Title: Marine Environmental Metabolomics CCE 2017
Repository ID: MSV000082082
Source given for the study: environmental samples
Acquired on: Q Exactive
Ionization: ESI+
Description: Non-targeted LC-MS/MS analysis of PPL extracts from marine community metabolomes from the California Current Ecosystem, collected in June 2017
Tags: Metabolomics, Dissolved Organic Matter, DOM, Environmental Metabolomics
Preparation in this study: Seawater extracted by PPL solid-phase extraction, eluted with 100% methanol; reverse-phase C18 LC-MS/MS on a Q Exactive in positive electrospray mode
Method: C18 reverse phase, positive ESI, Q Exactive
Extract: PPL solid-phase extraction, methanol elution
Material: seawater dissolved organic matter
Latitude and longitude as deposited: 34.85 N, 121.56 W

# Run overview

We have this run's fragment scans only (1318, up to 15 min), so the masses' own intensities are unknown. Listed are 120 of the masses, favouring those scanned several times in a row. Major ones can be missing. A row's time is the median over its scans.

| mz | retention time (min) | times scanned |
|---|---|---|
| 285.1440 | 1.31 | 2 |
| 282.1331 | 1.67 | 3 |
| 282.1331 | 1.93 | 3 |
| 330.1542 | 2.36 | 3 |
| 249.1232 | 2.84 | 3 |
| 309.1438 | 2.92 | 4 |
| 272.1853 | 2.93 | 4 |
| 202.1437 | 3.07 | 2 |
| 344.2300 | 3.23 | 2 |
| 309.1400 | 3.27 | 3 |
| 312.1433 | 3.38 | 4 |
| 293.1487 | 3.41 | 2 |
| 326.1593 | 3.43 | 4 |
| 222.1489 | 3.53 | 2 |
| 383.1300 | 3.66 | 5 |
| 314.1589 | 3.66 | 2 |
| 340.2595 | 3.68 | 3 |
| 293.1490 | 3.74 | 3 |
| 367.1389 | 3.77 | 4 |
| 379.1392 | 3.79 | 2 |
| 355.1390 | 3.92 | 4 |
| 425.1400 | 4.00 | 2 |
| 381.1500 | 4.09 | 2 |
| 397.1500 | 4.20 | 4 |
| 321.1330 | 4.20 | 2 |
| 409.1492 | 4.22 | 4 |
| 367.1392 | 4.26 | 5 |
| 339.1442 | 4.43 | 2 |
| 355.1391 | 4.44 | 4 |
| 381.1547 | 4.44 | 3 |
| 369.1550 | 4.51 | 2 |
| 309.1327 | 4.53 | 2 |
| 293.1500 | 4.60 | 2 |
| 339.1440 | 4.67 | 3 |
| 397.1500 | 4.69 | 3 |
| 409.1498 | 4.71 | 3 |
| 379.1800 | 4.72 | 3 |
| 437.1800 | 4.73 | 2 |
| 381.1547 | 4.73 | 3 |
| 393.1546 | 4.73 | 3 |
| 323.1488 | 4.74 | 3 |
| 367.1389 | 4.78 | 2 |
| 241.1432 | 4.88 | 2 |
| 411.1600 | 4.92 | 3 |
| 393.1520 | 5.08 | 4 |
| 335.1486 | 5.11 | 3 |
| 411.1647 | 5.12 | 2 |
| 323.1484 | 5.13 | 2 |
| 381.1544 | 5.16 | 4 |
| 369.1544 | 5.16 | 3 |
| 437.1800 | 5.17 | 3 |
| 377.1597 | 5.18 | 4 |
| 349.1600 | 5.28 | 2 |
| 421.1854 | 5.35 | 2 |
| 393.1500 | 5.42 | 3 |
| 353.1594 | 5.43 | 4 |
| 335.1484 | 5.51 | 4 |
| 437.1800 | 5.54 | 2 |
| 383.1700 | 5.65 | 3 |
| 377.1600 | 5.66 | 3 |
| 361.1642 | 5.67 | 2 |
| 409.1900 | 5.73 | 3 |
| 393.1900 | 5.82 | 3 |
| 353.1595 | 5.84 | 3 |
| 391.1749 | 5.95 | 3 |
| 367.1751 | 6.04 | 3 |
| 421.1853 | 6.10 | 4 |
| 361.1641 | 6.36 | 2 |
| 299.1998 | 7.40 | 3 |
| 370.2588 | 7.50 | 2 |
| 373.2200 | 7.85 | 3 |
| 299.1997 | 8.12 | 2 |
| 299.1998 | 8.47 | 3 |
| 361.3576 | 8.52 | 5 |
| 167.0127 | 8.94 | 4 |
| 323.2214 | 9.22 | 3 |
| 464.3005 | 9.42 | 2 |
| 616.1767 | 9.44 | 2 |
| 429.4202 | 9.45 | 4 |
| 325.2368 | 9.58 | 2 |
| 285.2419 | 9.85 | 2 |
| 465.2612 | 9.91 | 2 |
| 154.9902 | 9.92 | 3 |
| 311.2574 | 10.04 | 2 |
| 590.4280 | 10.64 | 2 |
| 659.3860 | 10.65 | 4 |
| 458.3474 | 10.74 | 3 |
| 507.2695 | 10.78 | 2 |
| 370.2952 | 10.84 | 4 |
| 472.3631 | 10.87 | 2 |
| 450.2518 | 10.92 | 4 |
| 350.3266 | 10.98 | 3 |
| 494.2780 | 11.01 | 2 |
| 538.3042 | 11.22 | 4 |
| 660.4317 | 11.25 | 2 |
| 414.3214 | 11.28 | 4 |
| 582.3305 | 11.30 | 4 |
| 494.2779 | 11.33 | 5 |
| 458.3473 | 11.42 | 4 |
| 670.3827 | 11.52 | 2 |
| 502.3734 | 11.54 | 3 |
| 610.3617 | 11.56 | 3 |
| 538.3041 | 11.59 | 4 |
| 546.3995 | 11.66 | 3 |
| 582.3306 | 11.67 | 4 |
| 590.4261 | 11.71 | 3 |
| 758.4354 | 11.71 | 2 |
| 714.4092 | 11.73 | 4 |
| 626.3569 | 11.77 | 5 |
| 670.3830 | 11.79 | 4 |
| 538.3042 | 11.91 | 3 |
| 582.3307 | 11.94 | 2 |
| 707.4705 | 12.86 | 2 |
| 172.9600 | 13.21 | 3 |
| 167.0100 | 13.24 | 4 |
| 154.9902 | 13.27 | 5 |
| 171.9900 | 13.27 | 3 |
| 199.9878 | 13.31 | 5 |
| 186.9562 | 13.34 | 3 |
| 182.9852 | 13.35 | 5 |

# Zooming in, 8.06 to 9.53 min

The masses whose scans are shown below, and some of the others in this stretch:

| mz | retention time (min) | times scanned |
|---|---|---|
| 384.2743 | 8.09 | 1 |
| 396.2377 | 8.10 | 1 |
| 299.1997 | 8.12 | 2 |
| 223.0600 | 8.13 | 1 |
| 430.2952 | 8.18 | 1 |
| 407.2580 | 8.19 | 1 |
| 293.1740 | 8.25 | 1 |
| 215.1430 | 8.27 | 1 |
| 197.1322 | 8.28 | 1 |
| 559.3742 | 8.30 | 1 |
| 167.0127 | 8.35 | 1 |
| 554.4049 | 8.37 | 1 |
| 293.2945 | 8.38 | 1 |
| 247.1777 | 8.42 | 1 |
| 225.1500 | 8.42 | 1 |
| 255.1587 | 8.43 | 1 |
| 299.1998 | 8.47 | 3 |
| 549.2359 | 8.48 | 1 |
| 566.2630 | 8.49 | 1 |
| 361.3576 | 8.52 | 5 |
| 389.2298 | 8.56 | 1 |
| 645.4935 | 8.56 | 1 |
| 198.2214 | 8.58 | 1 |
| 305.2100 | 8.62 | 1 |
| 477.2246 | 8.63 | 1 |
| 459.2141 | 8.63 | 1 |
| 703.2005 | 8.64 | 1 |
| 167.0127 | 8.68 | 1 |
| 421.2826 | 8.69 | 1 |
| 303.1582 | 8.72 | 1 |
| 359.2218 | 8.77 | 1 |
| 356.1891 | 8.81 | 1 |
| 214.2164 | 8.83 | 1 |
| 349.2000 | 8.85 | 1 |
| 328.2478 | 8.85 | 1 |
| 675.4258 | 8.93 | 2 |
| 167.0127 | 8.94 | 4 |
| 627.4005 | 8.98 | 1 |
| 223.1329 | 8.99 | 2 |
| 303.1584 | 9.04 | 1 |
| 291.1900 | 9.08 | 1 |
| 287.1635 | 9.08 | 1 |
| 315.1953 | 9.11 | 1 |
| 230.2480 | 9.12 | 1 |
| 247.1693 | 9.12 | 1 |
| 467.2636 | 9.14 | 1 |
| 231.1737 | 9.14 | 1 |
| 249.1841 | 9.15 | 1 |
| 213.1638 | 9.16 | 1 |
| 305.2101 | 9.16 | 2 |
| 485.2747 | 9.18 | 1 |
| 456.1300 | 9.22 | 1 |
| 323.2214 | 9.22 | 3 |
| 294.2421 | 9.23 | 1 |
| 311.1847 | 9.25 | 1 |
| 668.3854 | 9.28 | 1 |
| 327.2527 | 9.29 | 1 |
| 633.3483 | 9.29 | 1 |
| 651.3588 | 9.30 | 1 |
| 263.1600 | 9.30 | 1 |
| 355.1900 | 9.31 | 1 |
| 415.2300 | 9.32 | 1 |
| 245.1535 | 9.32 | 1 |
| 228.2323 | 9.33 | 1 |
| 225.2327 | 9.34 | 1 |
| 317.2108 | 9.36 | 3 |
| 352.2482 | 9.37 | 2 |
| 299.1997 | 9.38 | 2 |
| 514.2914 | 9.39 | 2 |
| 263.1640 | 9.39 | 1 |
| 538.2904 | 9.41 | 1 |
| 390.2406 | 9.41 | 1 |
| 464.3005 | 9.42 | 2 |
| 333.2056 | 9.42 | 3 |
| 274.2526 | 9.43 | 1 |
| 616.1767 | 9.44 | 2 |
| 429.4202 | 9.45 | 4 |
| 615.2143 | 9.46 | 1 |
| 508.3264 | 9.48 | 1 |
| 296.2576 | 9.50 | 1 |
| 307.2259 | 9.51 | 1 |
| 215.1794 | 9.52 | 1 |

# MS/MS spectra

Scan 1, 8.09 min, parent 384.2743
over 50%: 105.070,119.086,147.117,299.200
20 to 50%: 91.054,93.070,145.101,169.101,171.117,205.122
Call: Likely formula C21H34O5 ([M+NH4]+, ion C21H38NO5+). Estimated probability 0.99.
Peaks: 91.054 = C7H7+ | 93.070 = C7H9+ | 105.070 = C8H9+ | 119.086 = C9H11+ | 145.101 = C11H13+ | 147.117 = C11H15+ | 169.101 = C13H13+ | 171.117 = C13H15+ | 205.122 = C13H17O2+ | 299.200 = C20H27O2+

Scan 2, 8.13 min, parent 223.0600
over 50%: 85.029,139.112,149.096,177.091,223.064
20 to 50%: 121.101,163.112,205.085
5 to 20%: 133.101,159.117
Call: Fragments with one fitting formula: 85.029 C4H5O2+. No confident formula. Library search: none.

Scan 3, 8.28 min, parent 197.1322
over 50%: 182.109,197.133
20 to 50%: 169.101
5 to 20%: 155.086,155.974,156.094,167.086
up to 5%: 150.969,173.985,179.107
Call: Ion formula C15H17+; adduct and structure open. Estimated probability 1.00.
Peaks: 155.086 = C12H11+ | 156.094 = C12H12+• | 167.086 = C13H11+ | 169.101 = C13H13+ | 182.109 = C14H14+• | 197.133 = C15H17+ (precursor)

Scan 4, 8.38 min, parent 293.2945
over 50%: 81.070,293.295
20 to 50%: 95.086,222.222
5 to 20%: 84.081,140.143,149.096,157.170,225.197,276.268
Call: Likely formula C19H36N2 ([M+H]+, ion C19H37N2+). Estimated probability 0.86.
Peaks: 81.070 = C6H9+ | 84.081 = C5H10N+ | 95.086 = C7H11+ | 140.143 = C9H18N+ | 157.170 = C9H21N2+ | 222.222 = C15H28N+ | 276.268 = C19H34N+ | 293.295 = C19H37N2+ (precursor)

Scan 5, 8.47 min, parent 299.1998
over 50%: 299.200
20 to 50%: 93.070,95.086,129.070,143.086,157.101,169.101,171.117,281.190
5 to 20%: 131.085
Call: Ion formula C20H27O2+; adduct and structure open. Estimated probability 1.00.
Peaks: 93.070 = C7H9+ | 95.086 = C7H11+ | 129.070 = C10H9+ | 131.085 = C10H11+ | 143.086 = C11H11+ | 157.101 = C12H13+ | 169.101 = C13H13+ | 171.117 = C13H15+ | 281.190 = C20H25O+ | 299.200 = C20H27O2+ (precursor)

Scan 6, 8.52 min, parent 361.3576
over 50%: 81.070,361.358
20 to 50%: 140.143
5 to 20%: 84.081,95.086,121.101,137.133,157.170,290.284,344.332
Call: Likely formula C24H44N2 ([M+H]+, ion C24H45N2+). Estimated probability 0.97.
Peaks: 81.070 = C6H9+ | 84.081 = C5H10N+ | 95.086 = C7H11+ | 121.101 = C9H13+ | 137.133 = C10H17+ | 140.143 = C9H18N+ | 157.170 = C9H21N2+ | 290.284 = C20H36N+ | 344.332 = C24H42N+ | 361.358 = C24H45N2+ (precursor)
Possible structures for C24H44N2 [M+H]+ (probability): CC(C)=CCCC(C)=CCCC(C)=CCN(CC=C(C)C)CCCCN (in silico): 0.21 | other: 0.79

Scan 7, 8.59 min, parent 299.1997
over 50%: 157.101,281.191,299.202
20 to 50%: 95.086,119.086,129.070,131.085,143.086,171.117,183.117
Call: Ion formula C20H27O2+; adduct and structure open. Estimated probability 1.00.
Peaks: 95.086 = C7H11+ | 119.086 = C9H11+ | 129.070 = C10H9+ | 131.085 = C10H11+ | 143.086 = C11H11+ | 157.101 = C12H13+ | 171.117 = C13H15+ | 183.117 = C14H15+ | 281.191 = C20H25O+ | 299.202 = C20H27O2+ (precursor)

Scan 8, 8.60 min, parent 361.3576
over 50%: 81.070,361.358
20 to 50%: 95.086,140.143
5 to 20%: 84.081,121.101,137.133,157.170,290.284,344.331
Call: Likely formula C24H44N2 ([M+H]+, ion C24H45N2+). Estimated probability 0.97.
Peaks: 81.070 = C6H9+ | 84.081 = C5H10N+ | 95.086 = C7H11+ | 121.101 = C9H13+ | 137.133 = C10H17+ | 140.143 = C9H18N+ | 157.170 = C9H21N2+ | 290.284 = C20H36N+ | 344.331 = C24H42N+ | 361.358 = C24H45N2+ (precursor)
Possible structures for C24H44N2 [M+H]+ (probability): CC(C)=CCCC(C)=CCCC(C)=CCN(CC=C(C)C)CCCCN (in silico): 0.21 | other: 0.79

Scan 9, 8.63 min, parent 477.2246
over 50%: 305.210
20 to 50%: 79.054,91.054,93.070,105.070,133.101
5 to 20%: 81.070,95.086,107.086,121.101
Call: Likely the lipid LPG 16:4 (C22H37O9P, [M+H]+). Estimated probability 0.83.
Peaks: 79.054 = C6H7+ | 81.070 = C6H9+ | 91.054 = C7H7+ | 93.070 = C7H9+ | 95.086 = C7H11+ | 105.070 = C8H9+ | 107.086 = C8H11+ | 121.101 = C9H13+ | 133.101 = C10H13+ | 305.210 = C19H29O3+

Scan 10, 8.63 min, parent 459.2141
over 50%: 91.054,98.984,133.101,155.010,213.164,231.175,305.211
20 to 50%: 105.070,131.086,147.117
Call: Comes out with scan 9, and the two masses fit one molecule, C22H37O9P, as [M+H]+ there and [M+H-H2O]+ here. A weak lead: LPG 16:4, C22H37O9P, [M+H-H2O]+. Estimated probability 0.54.
Peaks: 91.054 = C7H7+ | 98.984 = H4O4P+ | 105.070 = C8H9+ | 131.086 = C10H11+ | 133.101 = C10H13+ | 147.117 = C11H15+ | 155.010 = C3H8O5P+ | 213.164 = C16H21+ | 231.175 = C16H23O+ | 305.211 = C19H29O3+

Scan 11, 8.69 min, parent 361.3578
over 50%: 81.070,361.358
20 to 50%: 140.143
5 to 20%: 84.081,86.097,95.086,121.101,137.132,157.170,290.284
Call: Likely formula C24H44N2 ([M+H]+, ion C24H45N2+). Estimated probability 0.96.
Peaks: 81.070 = C6H9+ | 84.081 = C5H10N+ | 86.097 = C5H12N+ | 95.086 = C7H11+ | 121.101 = C9H13+ | 137.132 = C10H17+ | 140.143 = C9H18N+ | 157.170 = C9H21N2+ | 290.284 = C20H36N+ | 361.358 = C24H45N2+ (precursor)
Possible structures for C24H44N2 [M+H]+ (probability): CC(C)=CCCC(C)=CCCC(C)=CCN(CC=C(C)C)CCCCN (in silico): 0.21 | other: 0.79

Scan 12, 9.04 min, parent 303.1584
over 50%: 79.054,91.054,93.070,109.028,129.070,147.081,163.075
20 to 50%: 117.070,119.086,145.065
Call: Ion formula C18H23O4+; adduct and structure open. Estimated probability 0.98.
Peaks: 79.054 = C6H7+ | 91.054 = C7H7+ | 93.070 = C7H9+ | 109.028 = C6H5O2+ | 117.070 = C9H9+ | 119.086 = C9H11+ | 129.070 = C10H9+ | 145.065 = C10H9O+ | 147.081 = C10H11O+ | 163.075 = C10H11O2+

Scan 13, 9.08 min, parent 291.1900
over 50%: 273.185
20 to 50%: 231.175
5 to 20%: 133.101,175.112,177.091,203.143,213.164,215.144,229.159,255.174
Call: Fragments with one fitting formula: 133.101 C10H13+. No confident formula. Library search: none.

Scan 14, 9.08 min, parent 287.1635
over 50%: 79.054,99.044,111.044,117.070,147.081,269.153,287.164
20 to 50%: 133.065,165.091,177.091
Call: Ion formula C18H23O3+; adduct and structure open. Estimated probability 0.95.
Peaks: 79.054 = C6H7+ | 99.044 = C5H7O2+ | 111.044 = C6H7O2+ | 117.070 = C9H9+ | 133.065 = C9H9O+ | 147.081 = C10H11O+ | 165.091 = C10H13O2+ | 177.091 = C11H13O2+ | 269.153 = C18H21O2+ | 287.164 = C18H23O3+ (precursor)

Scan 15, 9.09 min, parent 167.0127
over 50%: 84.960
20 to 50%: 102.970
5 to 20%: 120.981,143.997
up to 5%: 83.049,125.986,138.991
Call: Likely inorganic or metal-containing ion. Estimated probability 0.80.

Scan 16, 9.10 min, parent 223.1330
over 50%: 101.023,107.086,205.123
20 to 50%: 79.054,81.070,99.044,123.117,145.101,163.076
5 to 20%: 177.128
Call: Ion formula C13H19O3+; adduct and structure open. Estimated probability 0.99.
Peaks: 79.054 = C6H7+ | 81.070 = C6H9+ | 99.044 = C5H7O2+ | 101.023 = C4H5O3+ | 107.086 = C8H11+ | 123.117 = C9H15+ | 145.101 = C11H13+ | 163.076 = C10H11O2+ | 177.128 = C12H17O+ | 205.123 = C13H17O2+

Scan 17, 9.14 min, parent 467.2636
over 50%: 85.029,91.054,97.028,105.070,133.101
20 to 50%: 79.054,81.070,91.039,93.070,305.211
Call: Likely the lipid MGMG 16:4 (C25H40O9, [M+H-H2O]+). Estimated probability 0.78.
Peaks: 79.054 = C6H7+ | 81.070 = C6H9+ | 85.029 = C4H5O2+ | 91.039 = C3H7O3+ | 91.054 = C7H7+ | 93.070 = C7H9+ | 97.028 = C5H5O2+ | 105.070 = C8H9+ | 133.101 = C10H13+ | 305.211 = C19H29O3+

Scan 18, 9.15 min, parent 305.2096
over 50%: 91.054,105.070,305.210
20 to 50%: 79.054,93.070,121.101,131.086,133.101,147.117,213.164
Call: A weak lead: MG 16:4, C19H30O4, [M+H-H2O]+. Estimated probability 0.64.
Peaks: 79.054 = C6H7+ | 91.054 = C7H7+ | 93.070 = C7H9+ | 105.070 = C8H9+ | 121.101 = C9H13+ | 131.086 = C10H11+ | 133.101 = C10H13+ | 147.117 = C11H15+ | 213.164 = C16H21+ | 305.210 = C19H29O3+ (precursor)

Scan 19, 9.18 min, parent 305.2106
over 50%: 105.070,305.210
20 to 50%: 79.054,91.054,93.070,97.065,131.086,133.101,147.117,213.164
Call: Ion formula C19H29O3+; adduct and structure open. Estimated probability 0.99.
Peaks: 79.054 = C6H7+ | 91.054 = C7H7+ | 93.070 = C7H9+ | 97.065 = C6H9O+ | 105.070 = C8H9+ | 131.086 = C10H11+ | 133.101 = C10H13+ | 147.117 = C11H15+ | 213.164 = C16H21+ | 305.210 = C19H29O3+ (precursor)

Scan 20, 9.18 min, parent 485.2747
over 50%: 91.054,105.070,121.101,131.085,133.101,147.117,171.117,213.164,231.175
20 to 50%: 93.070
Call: Appears at about the same time as scan 17, and together they fit one molecule, C25H40O9, as [M+H-H2O]+ there and [M+H]+ here. A weak lead: MGMG 16:4, C25H40O9, [M+H]+. Estimated probability 0.60.
Peaks: 91.054 = C7H7+ | 93.070 = C7H9+ | 105.070 = C8H9+ | 121.101 = C9H13+ | 131.085 = C10H11+ | 133.101 = C10H13+ | 147.117 = C11H15+ | 171.117 = C13H15+ | 213.164 = C16H21+ | 231.175 = C16H23O+

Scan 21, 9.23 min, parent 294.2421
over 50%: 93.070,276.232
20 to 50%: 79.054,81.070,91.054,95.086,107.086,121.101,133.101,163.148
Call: A weak lead: SPB 18:4;O2, C18H31NO2, [M+H]+. Estimated probability 0.70.
Peaks: 79.054 = C6H7+ | 81.070 = C6H9+ | 91.054 = C7H7+ | 93.070 = C7H9+ | 95.086 = C7H11+ | 107.086 = C8H11+ | 121.101 = C9H13+ | 133.101 = C10H13+ | 163.148 = C12H19+ | 276.232 = C18H30NO+

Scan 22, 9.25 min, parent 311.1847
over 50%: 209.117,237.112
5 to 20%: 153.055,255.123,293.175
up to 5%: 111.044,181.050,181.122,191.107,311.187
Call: Likely formula C17H26O5 ([M+H]+, ion C17H27O5+). Estimated probability 0.83.
Peaks: 111.044 = C6H7O2+ | 153.055 = C8H9O3+ | 181.050 = C9H9O4+ | 191.107 = C12H15O2+ | 209.117 = C12H17O3+ | 237.112 = C13H17O4+ | 255.123 = C13H19O5+ | 293.175 = C17H25O4+ | 311.187 = C17H27O5+ (precursor)

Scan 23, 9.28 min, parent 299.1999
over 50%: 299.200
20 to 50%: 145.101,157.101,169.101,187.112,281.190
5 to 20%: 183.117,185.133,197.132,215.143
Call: Ion formula C20H27O2+; adduct and structure open. Estimated probability 1.00.
Peaks: 145.101 = C11H13+ | 157.101 = C12H13+ | 169.101 = C13H13+ | 183.117 = C14H15+ | 185.133 = C14H17+ | 187.112 = C13H15O+ | 197.132 = C15H17+ | 215.143 = C15H19O+ | 281.190 = C20H25O+ | 299.200 = C20H27O2+ (precursor)

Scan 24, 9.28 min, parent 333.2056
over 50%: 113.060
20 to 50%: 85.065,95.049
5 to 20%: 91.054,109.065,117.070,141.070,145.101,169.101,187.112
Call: Ion formula C20H29O4+; adduct and structure open. Estimated probability 1.00.
Peaks: 85.065 = C5H9O+ | 91.054 = C7H7+ | 95.049 = C6H7O+ | 109.065 = C7H9O+ | 113.060 = C6H9O2+ | 117.070 = C9H9+ | 141.070 = C11H9+ | 145.101 = C11H13+ | 169.101 = C13H13+ | 187.112 = C13H15O+

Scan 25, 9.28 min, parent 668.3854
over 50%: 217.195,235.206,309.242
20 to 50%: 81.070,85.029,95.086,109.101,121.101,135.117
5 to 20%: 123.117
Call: Best ion formula, uncertain: C31H58NO14+.
Peaks: 81.070 = C6H9+ | 85.029 = C4H5O2+ | 95.086 = C7H11+ | 109.101 = C8H13+ | 121.101 = C9H13+ | 123.117 = C9H15+ | 135.117 = C10H15+ | 217.195 = C16H25+ | 235.206 = C16H27O+ | 309.242 = C19H33O3+

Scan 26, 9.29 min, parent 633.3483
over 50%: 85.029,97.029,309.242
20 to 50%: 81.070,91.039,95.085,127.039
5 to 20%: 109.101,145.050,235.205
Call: Best ion formula, uncertain: C31H53O13+.
Peaks: 81.070 = C6H9+ | 85.029 = C4H5O2+ | 91.039 = C3H7O3+ | 95.085 = C7H11+ | 97.029 = C5H5O2+ | 109.101 = C8H13+ | 127.039 = C6H7O3+ | 145.050 = C6H9O4+ | 235.205 = C16H27O+ | 309.242 = C19H33O3+

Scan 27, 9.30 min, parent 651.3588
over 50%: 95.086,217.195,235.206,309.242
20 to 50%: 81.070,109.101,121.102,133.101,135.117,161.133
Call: Best ion formula, uncertain: C31H55O14+.
Peaks: 81.070 = C6H9+ | 95.086 = C7H11+ | 109.101 = C8H13+ | 121.102 = C9H13+ | 133.101 = C10H13+ | 135.117 = C10H15+ | 161.133 = C12H17+ | 217.195 = C16H25+ | 235.206 = C16H27O+ | 309.242 = C19H33O3+

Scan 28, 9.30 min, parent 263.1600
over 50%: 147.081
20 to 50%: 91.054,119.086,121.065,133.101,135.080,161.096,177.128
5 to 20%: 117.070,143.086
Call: Tentative formulas, best first: C11H23N2O5+, score 0.35. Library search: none.

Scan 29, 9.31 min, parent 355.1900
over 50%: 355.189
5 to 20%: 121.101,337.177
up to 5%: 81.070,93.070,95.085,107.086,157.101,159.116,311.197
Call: Ion formula C22H27O4+; adduct and structure open. Estimated probability 0.90.
Peaks: 81.070 = C6H9+ | 93.070 = C7H9+ | 95.085 = C7H11+ | 107.086 = C8H11+ | 121.101 = C9H13+ | 157.101 = C12H13+ | 159.116 = C12H15+ | 355.189 = C22H27O4+ (precursor)

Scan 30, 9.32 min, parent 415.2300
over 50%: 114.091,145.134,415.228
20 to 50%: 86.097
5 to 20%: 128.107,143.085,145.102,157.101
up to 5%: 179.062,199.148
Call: Fragments with one fitting formula: 157.101 C12H13+, 145.134 C7H17N2O+, 145.102 C11H13+, 143.085 C11H11+, 128.107 C7H14NO+, 114.091 C6H12NO+, 86.097 C5H12N+. No confident formula. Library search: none.

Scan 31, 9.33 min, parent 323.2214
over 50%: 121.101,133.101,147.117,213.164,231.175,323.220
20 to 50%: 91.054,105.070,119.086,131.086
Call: Comes out with scan 18, and together they fit one molecule, C19H30O4, as [M+H-H2O]+ there and [M+H]+ here. That would make the ion C19H31O4+.
Peaks: 91.054 = C7H7+ | 105.070 = C8H9+ | 119.086 = C9H11+ | 121.101 = C9H13+ | 131.086 = C10H11+ | 133.101 = C10H13+ | 147.117 = C11H15+ | 213.164 = C16H21+ | 231.175 = C16H23O+ | 323.220 = C19H31O4+ (precursor)

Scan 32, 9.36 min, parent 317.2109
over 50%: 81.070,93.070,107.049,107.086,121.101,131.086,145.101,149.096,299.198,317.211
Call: Ion formula C20H29O3+; adduct and structure open. Estimated probability 1.00.
Peaks: 81.070 = C6H9+ | 93.070 = C7H9+ | 107.049 = C7H7O+ | 107.086 = C8H11+ | 121.101 = C9H13+ | 131.086 = C10H11+ | 145.101 = C11H13+ | 149.096 = C10H13O+ | 317.211 = C20H29O3+ (precursor)

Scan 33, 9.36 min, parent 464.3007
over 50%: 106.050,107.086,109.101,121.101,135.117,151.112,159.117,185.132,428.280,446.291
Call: Ion formula C26H42NO6+; adduct and structure open. Estimated probability 1.00.
Peaks: 106.050 = C3H8NO3+ | 107.086 = C8H11+ | 109.101 = C8H13+ | 121.101 = C9H13+ | 135.117 = C10H15+ | 151.112 = C10H15O+ | 159.117 = C12H15+ | 185.132 = C14H17+ | 428.280 = C26H38NO4+ | 446.291 = C26H40NO5+

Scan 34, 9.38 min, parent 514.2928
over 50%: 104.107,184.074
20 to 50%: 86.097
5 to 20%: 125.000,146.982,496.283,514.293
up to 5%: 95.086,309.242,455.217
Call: Likely the lipid LPC 18:5 (C26H44NO7P, [M+H]+). Estimated probability 0.74.
Peaks: 86.097 = C5H12N+ | 104.107 = C5H14NO+ | 125.000 = C2H6O4P+ | 184.074 = C5H15NO4P+ | 496.283 = C26H43NO6P+ | 514.293 = C26H45NO7P+ (precursor)

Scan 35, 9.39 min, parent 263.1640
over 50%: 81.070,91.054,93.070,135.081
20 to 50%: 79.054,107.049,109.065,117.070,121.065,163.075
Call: Ion formula C16H23O3+; adduct and structure open. Estimated probability 1.00.
Peaks: 79.054 = C6H7+ | 81.070 = C6H9+ | 91.054 = C7H7+ | 93.070 = C7H9+ | 107.049 = C7H7O+ | 109.065 = C7H9O+ | 117.070 = C9H9+ | 121.065 = C8H9O+ | 135.081 = C9H11O+ | 163.075 = C10H11O2+

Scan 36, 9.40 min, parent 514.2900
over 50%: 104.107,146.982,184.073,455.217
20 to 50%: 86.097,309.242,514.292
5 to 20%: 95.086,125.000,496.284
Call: Ion formula C24H46NNaO7P+; adduct and structure open. Estimated probability 0.95. Likely class: Glycerophospholipids.
Peaks: 86.097 = C5H12N+ | 95.086 = C7H11+ | 104.107 = C5H14NO+ | 146.982 = C2H5NaO4P+ | 309.242 = C19H33O3+ | 455.217 = C21H37NaO7P+ | 514.292 = C24H46NNaO7P+ (precursor)

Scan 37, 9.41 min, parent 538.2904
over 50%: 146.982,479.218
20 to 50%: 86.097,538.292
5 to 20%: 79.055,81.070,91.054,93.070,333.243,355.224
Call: Likely formula C26H46NO7P ([M+Na]+, ion C26H46NNaO7P+). Estimated probability 0.96. Likely class: Glycerophospholipids.
Peaks: 79.055 = C6H7+ | 81.070 = C6H9+ | 86.097 = C5H12N+ | 91.054 = C7H7+ | 93.070 = C7H9+ | 146.982 = C2H5NaO4P+ | 333.243 = C21H33O3+ | 479.218 = C23H37NaO7P+ | 538.292 = C26H46NNaO7P+ (precursor)

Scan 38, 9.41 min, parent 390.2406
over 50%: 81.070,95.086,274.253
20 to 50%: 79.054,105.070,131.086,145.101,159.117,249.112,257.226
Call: Fragments with one fitting formula: 159.117 C12H15+, 145.101 C11H13+, 131.086 C10H11+, 105.070 C8H9+, 95.086 C7H11+, 81.070 C6H9+, 79.054 C6H7+. Tentative formulas, best first: C19H37NO5P+, score 0.08. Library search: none.

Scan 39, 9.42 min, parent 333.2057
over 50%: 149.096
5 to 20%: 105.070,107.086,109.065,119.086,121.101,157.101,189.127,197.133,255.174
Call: Ion formula C20H29O4+; adduct and structure open. Estimated probability 1.00.
Peaks: 105.070 = C8H9+ | 107.086 = C8H11+ | 109.065 = C7H9O+ | 119.086 = C9H11+ | 121.101 = C9H13+ | 149.096 = C10H13O+ | 157.101 = C12H13+ | 189.127 = C13H17O+ | 197.133 = C15H17+ | 255.174 = C18H23O+

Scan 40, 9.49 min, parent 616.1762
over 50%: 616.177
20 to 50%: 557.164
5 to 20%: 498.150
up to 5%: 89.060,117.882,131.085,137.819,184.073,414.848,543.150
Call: Tentative formulas, best first: C28H30N3O13+, score 0.19. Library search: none.

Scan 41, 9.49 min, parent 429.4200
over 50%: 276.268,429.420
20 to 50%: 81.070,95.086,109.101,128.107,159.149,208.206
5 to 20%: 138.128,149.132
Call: Tentatively CC(C)=CCNCCCCN(CC=C(C)C)CC1C(C)=CCC2C(C)(C)CCCC12C or a related isomer (C29H52N2, [M+H]+). Estimated probability 0.51.
Peaks: 81.070 = C6H9+ | 95.086 = C7H11+ | 109.101 = C8H13+ | 138.128 = C9H16N+ | 149.132 = C11H17+ | 208.206 = C14H26N+ | 276.268 = C19H34N+ | 429.420 = C29H53N2+ (precursor)
Possible structures for C29H52N2 [M+H]+ (probability): CC(C)=CCNCCCCN(CC=C(C)C)CC1C(C)=CCC2C(C)(C)CCCC12C: 0.19 | CC(C)=CCCC(C)=CCCC(C)=CCNCCCCNCC=C(C)CCC=C(C)C (in silico): 0.10 | other: 0.71

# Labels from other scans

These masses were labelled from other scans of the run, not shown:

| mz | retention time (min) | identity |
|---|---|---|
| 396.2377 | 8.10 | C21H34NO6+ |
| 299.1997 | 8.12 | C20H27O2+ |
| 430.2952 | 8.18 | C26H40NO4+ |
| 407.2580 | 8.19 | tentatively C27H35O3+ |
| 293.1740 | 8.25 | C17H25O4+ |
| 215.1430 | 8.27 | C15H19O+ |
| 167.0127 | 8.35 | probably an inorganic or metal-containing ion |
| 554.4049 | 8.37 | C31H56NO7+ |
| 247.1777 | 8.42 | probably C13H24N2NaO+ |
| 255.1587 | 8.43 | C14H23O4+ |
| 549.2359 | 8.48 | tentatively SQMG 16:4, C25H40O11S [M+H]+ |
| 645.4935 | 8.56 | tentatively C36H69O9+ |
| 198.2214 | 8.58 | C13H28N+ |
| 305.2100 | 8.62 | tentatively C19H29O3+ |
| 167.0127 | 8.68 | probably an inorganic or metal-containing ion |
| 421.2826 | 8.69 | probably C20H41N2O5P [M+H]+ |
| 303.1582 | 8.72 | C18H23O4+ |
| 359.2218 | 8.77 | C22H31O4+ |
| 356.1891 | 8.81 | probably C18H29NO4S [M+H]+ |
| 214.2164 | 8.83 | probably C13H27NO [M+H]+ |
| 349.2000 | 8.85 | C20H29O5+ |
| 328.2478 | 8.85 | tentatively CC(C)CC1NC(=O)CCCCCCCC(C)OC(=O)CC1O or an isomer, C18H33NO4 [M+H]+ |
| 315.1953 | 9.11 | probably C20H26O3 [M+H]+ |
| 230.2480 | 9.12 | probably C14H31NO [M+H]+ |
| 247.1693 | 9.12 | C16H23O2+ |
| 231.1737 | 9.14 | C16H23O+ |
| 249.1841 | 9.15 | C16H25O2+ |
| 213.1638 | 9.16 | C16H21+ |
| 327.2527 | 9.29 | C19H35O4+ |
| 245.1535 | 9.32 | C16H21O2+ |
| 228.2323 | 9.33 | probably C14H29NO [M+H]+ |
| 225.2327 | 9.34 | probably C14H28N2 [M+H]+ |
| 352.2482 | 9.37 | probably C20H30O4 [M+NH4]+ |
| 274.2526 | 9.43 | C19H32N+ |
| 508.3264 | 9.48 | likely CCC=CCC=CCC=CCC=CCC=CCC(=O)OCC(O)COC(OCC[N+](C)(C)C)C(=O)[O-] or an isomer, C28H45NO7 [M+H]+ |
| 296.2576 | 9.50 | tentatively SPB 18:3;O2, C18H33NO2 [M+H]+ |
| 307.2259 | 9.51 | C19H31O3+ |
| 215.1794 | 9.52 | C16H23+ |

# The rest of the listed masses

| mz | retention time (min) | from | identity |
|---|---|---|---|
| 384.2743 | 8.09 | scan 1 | probably C21H34O5 [M+NH4]+ |
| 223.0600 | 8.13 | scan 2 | unknown |
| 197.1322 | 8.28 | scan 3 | C15H17+ |
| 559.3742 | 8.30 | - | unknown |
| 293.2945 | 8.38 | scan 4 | probably C19H36N2 [M+H]+ |
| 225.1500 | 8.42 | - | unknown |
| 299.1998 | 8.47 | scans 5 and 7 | C20H27O2+ |
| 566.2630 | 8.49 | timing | probably [M+NH4]+ of the molecule that gives 549.2359 (tentatively SQMG 16:4) |
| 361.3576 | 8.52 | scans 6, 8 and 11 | probably C24H44N2 [M+H]+ |
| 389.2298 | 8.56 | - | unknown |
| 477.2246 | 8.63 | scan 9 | likely LPG 16:4, C22H37O9P [M+H]+ |
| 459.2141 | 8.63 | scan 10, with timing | probably [M+H-H2O]+ of the molecule that gives 477.2246 (likely LPG 16:4) |
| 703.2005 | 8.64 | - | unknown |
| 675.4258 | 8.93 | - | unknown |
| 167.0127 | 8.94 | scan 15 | probably an inorganic or metal-containing ion |
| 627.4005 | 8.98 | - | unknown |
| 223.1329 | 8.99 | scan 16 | C13H19O3+ |
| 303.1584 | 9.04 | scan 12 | C18H23O4+ |
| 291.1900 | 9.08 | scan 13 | unknown |
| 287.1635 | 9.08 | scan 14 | C18H23O3+ |
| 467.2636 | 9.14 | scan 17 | likely MGMG 16:4, C25H40O9 [M+H-H2O]+ |
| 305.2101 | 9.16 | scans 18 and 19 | tentatively MG 16:4, C19H30O4 [M+H-H2O]+ |
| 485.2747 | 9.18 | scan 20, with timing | probably [M+H]+ of the molecule that gives 467.2636 (likely MGMG 16:4) |
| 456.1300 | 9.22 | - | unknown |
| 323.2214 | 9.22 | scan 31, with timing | probably [M+H]+ of the molecule that gives 305.2101 (tentatively MG 16:4) |
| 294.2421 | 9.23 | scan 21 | tentatively SPB 18:4;O2, C18H31NO2 [M+H]+ |
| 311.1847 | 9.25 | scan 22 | probably C17H26O5 [M+H]+ |
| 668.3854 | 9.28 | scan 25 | tentatively C31H58NO14+ |
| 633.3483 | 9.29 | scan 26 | tentatively C31H53O13+ |
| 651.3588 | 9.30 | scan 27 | tentatively C31H55O14+ |
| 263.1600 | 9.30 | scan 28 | unknown |
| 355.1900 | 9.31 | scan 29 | C22H27O4+ |
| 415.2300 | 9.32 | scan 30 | unknown |
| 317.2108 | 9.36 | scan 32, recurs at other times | C20H29O3+ (perhaps background, or a peak's tail) |
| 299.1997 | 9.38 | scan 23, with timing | probably [M+H-2H2O]+ of the molecule that gives 352.2482 (C20H30O4) |
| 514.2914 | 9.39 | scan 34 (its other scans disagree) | likely LPC 18:5, C26H44NO7P [M+H]+ |
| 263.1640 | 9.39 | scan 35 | C16H23O3+ |
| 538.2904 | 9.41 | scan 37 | probably C26H46NO7P [M+Na]+ |
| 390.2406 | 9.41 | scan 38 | unknown |
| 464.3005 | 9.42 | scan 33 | C26H42NO6+ |
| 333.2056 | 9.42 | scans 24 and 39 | C20H29O4+ |
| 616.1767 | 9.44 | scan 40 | unknown |
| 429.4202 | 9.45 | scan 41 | tentatively CC(C)=CCNCCCCN(CC=C(C)C)CC1C(C)=CCC2C(C)(C)CCCC12C or an isomer, C29H52N2 [M+H]+ |
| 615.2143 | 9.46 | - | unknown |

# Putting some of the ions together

- At 8.48 min, 2 masses probably come from one molecule, tentatively SQMG 16:4 (C25H40O11S): 549.2359 [M+H]+ and 566.2630 [M+NH4]+.
- At 8.63 min, 2 masses probably come from one molecule, likely LPG 16:4 (C22H37O9P): 477.2246 [M+H]+ and 459.2141 [M+H-H2O]+.
- At 9.14 min, 2 masses probably come from one molecule, likely MGMG 16:4 (C25H40O9): 467.2636 [M+H-H2O]+ and 485.2747 [M+H]+.
- At 9.16 min, 2 masses probably come from one molecule, tentatively MG 16:4 (C19H30O4): 305.2101 [M+H-H2O]+ and 323.2214 [M+H]+.
- At 9.37 min, 2 masses probably come from one molecule, C20H30O4: 352.2482 [M+NH4]+ and 299.1997 [M+H-2H2O]+.